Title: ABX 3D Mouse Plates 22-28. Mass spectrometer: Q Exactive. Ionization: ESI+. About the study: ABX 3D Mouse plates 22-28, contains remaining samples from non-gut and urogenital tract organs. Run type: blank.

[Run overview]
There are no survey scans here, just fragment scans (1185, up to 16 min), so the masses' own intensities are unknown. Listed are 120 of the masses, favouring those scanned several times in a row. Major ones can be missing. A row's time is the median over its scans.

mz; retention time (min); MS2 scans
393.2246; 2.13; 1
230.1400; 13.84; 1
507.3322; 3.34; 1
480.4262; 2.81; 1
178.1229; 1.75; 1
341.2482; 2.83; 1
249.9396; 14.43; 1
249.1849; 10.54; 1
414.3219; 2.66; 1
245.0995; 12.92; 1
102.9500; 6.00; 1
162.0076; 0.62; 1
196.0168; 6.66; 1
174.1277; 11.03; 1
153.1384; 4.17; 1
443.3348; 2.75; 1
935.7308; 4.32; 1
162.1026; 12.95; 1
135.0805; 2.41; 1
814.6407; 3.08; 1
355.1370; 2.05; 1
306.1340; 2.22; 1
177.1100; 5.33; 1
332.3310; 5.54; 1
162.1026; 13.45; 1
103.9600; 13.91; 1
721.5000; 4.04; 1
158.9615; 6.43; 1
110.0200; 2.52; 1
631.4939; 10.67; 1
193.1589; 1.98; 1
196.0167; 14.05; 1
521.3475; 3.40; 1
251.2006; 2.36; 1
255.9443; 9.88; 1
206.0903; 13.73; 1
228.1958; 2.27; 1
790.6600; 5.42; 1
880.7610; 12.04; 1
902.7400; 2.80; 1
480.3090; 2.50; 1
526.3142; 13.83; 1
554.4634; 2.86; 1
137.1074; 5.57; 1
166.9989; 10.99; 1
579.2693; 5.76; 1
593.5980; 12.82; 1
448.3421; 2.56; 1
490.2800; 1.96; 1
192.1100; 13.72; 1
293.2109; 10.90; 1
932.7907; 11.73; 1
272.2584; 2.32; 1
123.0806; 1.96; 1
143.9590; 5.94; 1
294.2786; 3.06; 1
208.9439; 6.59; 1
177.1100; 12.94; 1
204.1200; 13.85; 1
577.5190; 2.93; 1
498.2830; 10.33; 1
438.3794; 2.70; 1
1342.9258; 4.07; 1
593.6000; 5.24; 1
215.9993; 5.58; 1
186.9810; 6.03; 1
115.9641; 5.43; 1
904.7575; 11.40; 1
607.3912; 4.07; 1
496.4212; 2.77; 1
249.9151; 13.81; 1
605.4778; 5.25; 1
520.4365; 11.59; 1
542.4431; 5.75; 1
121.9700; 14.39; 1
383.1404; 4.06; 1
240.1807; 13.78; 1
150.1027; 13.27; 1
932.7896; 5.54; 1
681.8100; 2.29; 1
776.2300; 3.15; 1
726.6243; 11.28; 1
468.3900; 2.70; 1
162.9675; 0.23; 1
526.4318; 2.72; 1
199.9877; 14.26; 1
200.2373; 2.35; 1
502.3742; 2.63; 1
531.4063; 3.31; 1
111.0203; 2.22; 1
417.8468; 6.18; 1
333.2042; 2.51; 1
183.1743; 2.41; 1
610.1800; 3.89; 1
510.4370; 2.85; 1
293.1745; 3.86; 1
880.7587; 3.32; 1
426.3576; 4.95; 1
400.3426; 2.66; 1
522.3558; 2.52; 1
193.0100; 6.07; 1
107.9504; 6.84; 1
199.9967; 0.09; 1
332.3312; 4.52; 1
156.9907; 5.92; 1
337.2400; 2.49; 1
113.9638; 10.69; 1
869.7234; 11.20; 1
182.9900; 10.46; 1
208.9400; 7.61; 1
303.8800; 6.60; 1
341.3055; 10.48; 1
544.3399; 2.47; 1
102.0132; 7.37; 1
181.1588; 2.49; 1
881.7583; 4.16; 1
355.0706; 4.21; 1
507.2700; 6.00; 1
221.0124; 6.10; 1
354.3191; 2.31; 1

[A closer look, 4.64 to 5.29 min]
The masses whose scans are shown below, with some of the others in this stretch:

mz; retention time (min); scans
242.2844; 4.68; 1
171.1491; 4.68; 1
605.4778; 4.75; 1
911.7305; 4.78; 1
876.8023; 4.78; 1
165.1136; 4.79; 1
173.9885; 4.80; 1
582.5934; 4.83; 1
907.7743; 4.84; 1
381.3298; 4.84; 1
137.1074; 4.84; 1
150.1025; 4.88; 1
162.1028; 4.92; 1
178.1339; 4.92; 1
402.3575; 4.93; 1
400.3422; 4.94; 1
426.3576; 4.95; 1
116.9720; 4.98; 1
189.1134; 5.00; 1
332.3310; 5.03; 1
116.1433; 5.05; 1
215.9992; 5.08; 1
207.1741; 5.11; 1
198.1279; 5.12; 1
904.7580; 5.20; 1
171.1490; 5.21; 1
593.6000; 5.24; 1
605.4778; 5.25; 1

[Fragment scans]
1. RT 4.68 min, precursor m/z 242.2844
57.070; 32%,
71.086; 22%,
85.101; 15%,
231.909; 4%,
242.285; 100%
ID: Composition C16H36N+; not identified further. Class: Organonitrogen compounds.
Annotated peaks:
- 57.070: C4H9+
- 71.086: C5H11+
- 85.101: C6H13+
- 242.285: C16H36N+ precursor

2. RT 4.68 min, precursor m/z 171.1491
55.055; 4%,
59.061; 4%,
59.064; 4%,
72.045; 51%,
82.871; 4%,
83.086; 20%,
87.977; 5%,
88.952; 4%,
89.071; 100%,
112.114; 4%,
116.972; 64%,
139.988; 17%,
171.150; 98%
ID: C9H19N2O+; most likely C9H18N2O as [M+H]+. No structure assigned.
Possible structures for C9H18N2O [M+H]+ (probability):
- 3-Cyclohexyl-1,1-dimethylurea, CN(C)C(=O)NC1CCCCC1, p=0.33
- something else, p=0.67
Annotated peaks:
- 55.055: C4H7+
- 59.061: C2H7N2+
- 72.045: C3H6NO+ (C6H13N lost)
- 83.086: C6H11+ (C3H8N2O lost)
- 89.071: C3H9N2O+ (C6H10 lost)
- 171.150: C9H19N2O+ precursor

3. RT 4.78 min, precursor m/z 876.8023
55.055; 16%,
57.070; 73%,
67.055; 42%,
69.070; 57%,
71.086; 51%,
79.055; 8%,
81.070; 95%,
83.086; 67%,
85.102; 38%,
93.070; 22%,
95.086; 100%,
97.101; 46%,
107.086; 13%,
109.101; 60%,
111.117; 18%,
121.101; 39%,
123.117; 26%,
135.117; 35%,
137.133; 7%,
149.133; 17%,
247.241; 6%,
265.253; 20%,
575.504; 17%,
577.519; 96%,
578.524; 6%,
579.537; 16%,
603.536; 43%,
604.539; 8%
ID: triacylglycerol; TG 52:2; C55H102O6; [M+NH4]+.
Annotated peaks:
- 55.055: C4H7+
- 57.070: C4H9+
- 67.055: C5H7+
- 69.070: C5H9+
- 71.086: C5H11+
- 79.055: C6H7+
- 81.070: C6H9+
- 83.086: C6H11+
- 85.102: C6H13+
- 93.070: C7H9+
- 95.086: C7H11+
- 97.101: C7H13+
- 107.086: C8H11+
- 109.101: C8H13+
- 111.117: C8H15+
- 121.101: C9H13+
- 123.117: C9H15+
- 135.117: C10H15+
- 137.133: C10H17+
- 149.133: C11H17+
- 247.241: C18H31+
- 265.253: C18H33O+
- 575.504: C37H67O4+
- 577.519: C37H69O4+
- 579.537: C37H71O4+
- 603.536: C39H71O4+

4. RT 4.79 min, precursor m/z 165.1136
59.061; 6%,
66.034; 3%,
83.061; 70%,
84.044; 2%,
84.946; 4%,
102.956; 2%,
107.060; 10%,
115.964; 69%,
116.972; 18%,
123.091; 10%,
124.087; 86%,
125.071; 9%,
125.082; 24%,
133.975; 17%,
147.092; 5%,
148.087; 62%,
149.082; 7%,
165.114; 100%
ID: Composition C8H13N4+; not identified further.
Annotated peaks:
- 59.061: C2H7N2+
- 83.061: C4H7N2+ (C4H6N2 lost)
- 107.060: C6H7N2+ (C2H6N2 lost)
- 123.091: C7H11N2+ (CH2N2 lost)
- 124.087: C6H10N3+ (C2H3N lost)
- 125.082: C5H9N4+ (C3H4 lost)
- 148.087: C8H10N3+ (NH3 lost)
- 149.082: C7H9N4+ (CH4 lost)
- 165.114: C8H13N4+ precursor

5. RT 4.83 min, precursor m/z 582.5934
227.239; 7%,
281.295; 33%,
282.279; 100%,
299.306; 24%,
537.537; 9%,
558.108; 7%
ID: Tentatively N-[2-(hexadecanoylamino)ethyl]octadecanamide, CCCCCCCCCCCCCCCCCC(=O)NCCNC(=O)CCCCCCCCCCCCCCC or a related isomer (C36H72N2O2, [M+NH4]+).
Possible structures for C36H72N2O2 [M+NH4]+ (probability):
- N-[2-(hexadecanoylamino)ethyl]octadecanamide, CCCCCCCCCCCCCCCCCC(=O)NCCNC(=O)CCCCCCCCCCCCCCC, p=0.38
- something else, p=0.62
Annotated peaks:
- 281.295: C18H37N2+
- 282.279: C18H36NO+
- 299.306: C18H39N2O+
- 537.537: C34H69N2O2+ (C2H7N lost)

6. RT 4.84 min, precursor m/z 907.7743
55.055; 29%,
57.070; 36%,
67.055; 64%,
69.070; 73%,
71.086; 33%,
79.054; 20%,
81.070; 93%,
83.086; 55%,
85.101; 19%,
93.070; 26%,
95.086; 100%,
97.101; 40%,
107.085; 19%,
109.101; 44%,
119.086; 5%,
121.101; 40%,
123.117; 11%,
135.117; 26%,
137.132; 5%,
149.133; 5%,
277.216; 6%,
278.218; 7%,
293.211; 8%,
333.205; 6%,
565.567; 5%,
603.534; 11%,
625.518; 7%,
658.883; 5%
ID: Best ion formula, uncertain: C57H104NaO6+.
Annotated peaks:
- 55.055: C4H7+
- 57.070: C4H9+
- 67.055: C5H7+
- 69.070: C5H9+
- 71.086: C5H11+
- 79.054: C6H7+
- 81.070: C6H9+
- 83.086: C6H11+
- 85.101: C6H13+
- 93.070: C7H9+
- 95.086: C7H11+
- 97.101: C7H13+
- 107.085: C8H11+
- 109.101: C8H13+
- 119.086: C9H11+
- 121.101: C9H13+
- 123.117: C9H15+
- 135.117: C10H15+
- 137.132: C10H17+
- 149.133: C11H17+
- 277.216: C18H29O2+
- 293.211: C18H29O3+

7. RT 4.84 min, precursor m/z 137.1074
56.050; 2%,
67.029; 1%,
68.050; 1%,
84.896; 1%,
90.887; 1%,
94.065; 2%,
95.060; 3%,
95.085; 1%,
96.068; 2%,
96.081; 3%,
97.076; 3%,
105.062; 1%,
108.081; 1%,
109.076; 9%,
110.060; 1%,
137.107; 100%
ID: Composition C8H13N2+; not identified further.
Annotated peaks:
- 56.050: C3H6N+ (C5H7N lost)
- 67.029: C3H3N2+ (C5H10 lost)
- 68.050: C4H6N+ (C4H7N lost)
- 94.065: C6H8N+ (C2H5N lost)
- 95.060: C5H7N2+ (C3H6 lost)
- 95.085: C7H11+ (CH2N2 lost)
- 96.081: C6H10N+ (C2H3N lost)
- 97.076: C5H9N2+ (C3H4 lost)
- 108.081: C7H10N+ (CH3N lost)
- 109.076: C6H9N2+ (C2H4 lost)
- 137.107: C8H13N2+ precursor

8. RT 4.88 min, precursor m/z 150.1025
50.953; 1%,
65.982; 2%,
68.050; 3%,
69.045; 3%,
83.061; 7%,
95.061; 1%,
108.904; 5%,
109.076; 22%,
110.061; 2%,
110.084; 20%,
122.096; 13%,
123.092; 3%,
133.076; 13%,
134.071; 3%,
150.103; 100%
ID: Composition C8H12N3+; not identified further.
Annotated peaks:
- 68.050: C4H6N+ (C4H6N2 lost)
- 69.045: C3H5N2+ (C5H7N lost)
- 83.061: C4H7N2+ (C4H5N lost)
- 95.061: C5H7N2+ (C3H5N lost)
- 109.076: C6H9N2+ (C2H3N lost)
- 123.092: C7H11N2+ (HCN lost)
- 133.076: C8H9N2+ (NH3 lost)
- 134.071: C7H8N3+ (CH4 lost)
- 150.103: C8H12N3+ precursor

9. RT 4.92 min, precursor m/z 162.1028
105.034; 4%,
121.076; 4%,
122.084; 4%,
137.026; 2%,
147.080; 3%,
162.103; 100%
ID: Composition C9H12N3+; not identified further.
Annotated peaks:
- 121.076: C7H9N2+ (C2H3N lost)
- 122.084: C7H10N2+•
- 147.080: C8H9N3+•
- 162.103: C9H12N3+ precursor

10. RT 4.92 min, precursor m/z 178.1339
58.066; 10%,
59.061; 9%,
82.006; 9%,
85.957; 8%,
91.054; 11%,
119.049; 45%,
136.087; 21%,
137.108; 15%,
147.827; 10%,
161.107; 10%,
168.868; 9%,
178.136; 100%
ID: Neutral losses: NH3 to 161.107, C3H6 to 136.087. Low-mass fragments fit 161.107 C10H13N2+, 137.108 C8H13N2+, 136.087 C7H10N3+, 91.054 C7H7+, 59.061 C2H7N2+, 58.066 C3H8N+. Possible markers: 91.054 (benzyl or tropylium).

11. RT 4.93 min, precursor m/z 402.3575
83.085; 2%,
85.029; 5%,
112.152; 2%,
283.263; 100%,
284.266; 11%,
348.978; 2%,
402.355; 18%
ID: Tentatively 2-hexadecanoyloxyethyl-bis(2-hydroxyethyl)-methylazanium, CCCCCCCCCCCCCCCC(=O)OCC[N+](C)(CCO)CCO or a related isomer (C23H48NO4, [M]+).
Possible structures (probability):
- 2-hexadecanoyloxyethyl-bis(2-hydroxyethyl)-methylazanium, CCCCCCCCCCCCCCCC(=O)OCC[N+](C)(CCO)CCO as [M]+, p=0.41
- 2-[2-[2-(methylamino)ethoxy]ethoxy]ethyl hexadecanoate, CCCCCCCCCCCCCCCC(=O)OCCOCCOCCNC as [M+H]+, p=0.03
- something else, p=0.56
Annotated peaks:
- 85.029: C4H5O2+
- 283.263: C18H35O2+
- 402.355: C23H48NO4+ precursor

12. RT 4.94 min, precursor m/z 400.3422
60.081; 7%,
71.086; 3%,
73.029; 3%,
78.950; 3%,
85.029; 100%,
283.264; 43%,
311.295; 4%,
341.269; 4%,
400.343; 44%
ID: CAR 16:0, C23H45NO4, [M+H]+; acylcarnitine by its class-specific fragments. The spectrum gives chain length, not branching or attachment site.
Annotated peaks:
- 60.081: C3H10N+
- 85.029: C4H5O2+
- 283.264: C18H35O2+
- 341.269: C20H37O4+ (C3H9N lost)
- 400.343: C23H46NO4+ precursor

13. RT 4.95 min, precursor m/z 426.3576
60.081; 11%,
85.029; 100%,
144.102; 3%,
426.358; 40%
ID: [M+H]+ of CAR 18:1, C25H47NO4 (rule-based lipid annotation). Double-bond position and branching are not determined.
Annotated peaks:
- 60.081: C3H10N+
- 85.029: C4H5O2+
- 426.358: C25H48NO4+ precursor

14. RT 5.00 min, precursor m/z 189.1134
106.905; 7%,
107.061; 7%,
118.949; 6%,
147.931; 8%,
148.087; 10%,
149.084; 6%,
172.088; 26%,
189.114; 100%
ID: Composition C10H13N4+; not identified further.
Annotated peaks:
- 107.061: C6H7N2+ (C4H6N2 lost)
- 148.087: C8H10N3+ (C2H3N lost)
- 172.088: C10H10N3+ (NH3 lost)
- 189.114: C10H13N4+ precursor

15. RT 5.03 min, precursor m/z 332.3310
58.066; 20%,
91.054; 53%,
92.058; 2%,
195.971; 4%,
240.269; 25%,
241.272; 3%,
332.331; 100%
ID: [M]+ of C23H42N: Benzyl-dimethyl-tetradecylammonium, CCCCCCCCCCCCCC[N+](C)(C)Cc1ccccc1, or an isomer much like it.
Possible structures for C23H42N [M]+ (probability):
- Benzyl-dimethyl-tetradecylammonium, CCCCCCCCCCCCCC[N+](C)(C)Cc1ccccc1, p=0.48
- something else, p=0.52
Annotated peaks:
- 58.066: C3H8N+
- 91.054: C7H7+
- 240.269: C16H34N+ (C7H8 lost)
- 332.331: C23H42N+ precursor

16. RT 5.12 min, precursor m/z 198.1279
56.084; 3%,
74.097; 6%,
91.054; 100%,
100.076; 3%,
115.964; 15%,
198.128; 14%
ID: Composition C14H16N+; not identified further.
Annotated peaks:
- 91.054: C7H7+
- 198.128: C14H16N+ precursor

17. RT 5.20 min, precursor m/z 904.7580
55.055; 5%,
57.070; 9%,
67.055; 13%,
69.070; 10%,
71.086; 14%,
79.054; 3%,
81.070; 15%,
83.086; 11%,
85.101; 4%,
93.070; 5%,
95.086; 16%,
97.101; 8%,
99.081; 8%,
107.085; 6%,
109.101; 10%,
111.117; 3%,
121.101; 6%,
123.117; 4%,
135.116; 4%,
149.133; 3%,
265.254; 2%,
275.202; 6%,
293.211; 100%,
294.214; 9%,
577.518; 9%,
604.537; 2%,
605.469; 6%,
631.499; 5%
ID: Best ion formula, uncertain: C55H102NO8+.
Annotated peaks:
- 55.055: C4H7+
- 57.070: C4H9+
- 67.055: C5H7+
- 69.070: C5H9+
- 71.086: C5H11+
- 81.070: C6H9+
- 83.086: C6H11+
- 85.101: C6H13+
- 93.070: C7H9+
- 95.086: C7H11+
- 97.101: C7H13+
- 99.081: C6H11O+
- 107.085: C8H11+
- 109.101: C8H13+
- 121.101: C9H13+
- 135.116: C10H15+
- 275.202: C18H27O2+
- 293.211: C18H29O3+
- 577.518: C37H69O4+

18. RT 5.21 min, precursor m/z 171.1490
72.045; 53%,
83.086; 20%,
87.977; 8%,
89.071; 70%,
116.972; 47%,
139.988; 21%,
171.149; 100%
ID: C9H19N2O+; most likely C9H18N2O as [M+H]+. No structure assigned.
Possible structures for C9H18N2O [M+H]+ (probability):
- 3-Cyclohexyl-1,1-dimethylurea, CN(C)C(=O)NC1CCCCC1, p=0.33
- something else, p=0.67
Annotated peaks:
- 72.045: C3H6NO+ (C6H13N lost)
- 83.086: C6H11+ (C3H8N2O lost)
- 89.071: C3H9N2O+ (C6H10 lost)
- 171.149: C9H19N2O+ precursor

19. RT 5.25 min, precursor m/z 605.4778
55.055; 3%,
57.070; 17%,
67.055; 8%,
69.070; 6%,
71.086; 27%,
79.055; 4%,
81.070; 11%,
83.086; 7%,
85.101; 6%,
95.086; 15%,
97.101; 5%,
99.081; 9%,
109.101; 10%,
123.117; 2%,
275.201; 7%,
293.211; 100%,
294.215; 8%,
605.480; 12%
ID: Best ion formula, uncertain: C37H65O6+.
Annotated peaks:
- 57.070: C4H9+
- 67.055: C5H7+
- 69.070: C5H9+
- 71.086: C5H11+
- 79.055: C6H7+
- 81.070: C6H9+
- 83.086: C6H11+
- 85.101: C6H13+
- 95.086: C7H11+
- 97.101: C7H13+
- 99.081: C6H11O+
- 109.101: C8H13+
- 275.201: C18H27O2+
- 293.211: C18H29O3+
- 605.480: C37H65O6+ precursor

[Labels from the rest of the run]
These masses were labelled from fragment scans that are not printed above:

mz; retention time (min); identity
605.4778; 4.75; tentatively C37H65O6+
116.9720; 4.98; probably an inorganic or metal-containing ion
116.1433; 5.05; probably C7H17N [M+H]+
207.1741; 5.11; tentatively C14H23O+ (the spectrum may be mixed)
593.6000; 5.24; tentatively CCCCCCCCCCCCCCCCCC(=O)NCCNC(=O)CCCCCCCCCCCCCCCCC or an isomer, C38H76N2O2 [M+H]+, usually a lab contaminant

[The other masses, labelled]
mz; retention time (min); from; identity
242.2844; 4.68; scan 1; C16H36N+
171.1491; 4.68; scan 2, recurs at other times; probably C9H18N2O [M+H]+ (perhaps background, or a peak's tail)
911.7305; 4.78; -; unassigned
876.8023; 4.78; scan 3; TG 52:2, C55H102O6 [M+NH4]+
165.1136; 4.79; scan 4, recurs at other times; C8H13N4+ (perhaps background, or a peak's tail)
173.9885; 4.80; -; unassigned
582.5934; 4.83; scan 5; tentatively N-[2-(hexadecanoylamino)ethyl]octadecanamide or an isomer, C36H72N2O2 [M+NH4]+, usually a lab contaminant
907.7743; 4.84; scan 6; tentatively C57H104NaO6+
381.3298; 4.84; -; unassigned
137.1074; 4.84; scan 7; C8H13N2+
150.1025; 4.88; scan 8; C8H12N3+
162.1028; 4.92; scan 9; C9H12N3+
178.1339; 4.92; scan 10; unassigned
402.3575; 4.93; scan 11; tentatively 2-hexadecanoyloxyethyl-bis(2-hydroxyethyl)-methylazanium or an isomer, C23H48NO4 [M]+, usually a lab contaminant
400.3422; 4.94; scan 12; CAR 16:0, C23H45NO4 [M+H]+
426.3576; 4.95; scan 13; CAR 18:1, C25H47NO4 [M+H]+
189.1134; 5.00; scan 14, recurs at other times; C10H13N4+ (perhaps background, or a peak's tail)
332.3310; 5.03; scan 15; Benzyl-dimethyl-tetradecylammonium or an isomer, C23H42N [M]+, usually a lab contaminant
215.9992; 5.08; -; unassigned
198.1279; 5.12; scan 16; C14H16N+
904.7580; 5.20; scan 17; tentatively C55H102NO8+
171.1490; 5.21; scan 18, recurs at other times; probably C9H18N2O [M+H]+ (perhaps background, or a peak's tail)
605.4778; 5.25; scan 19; tentatively C37H65O6+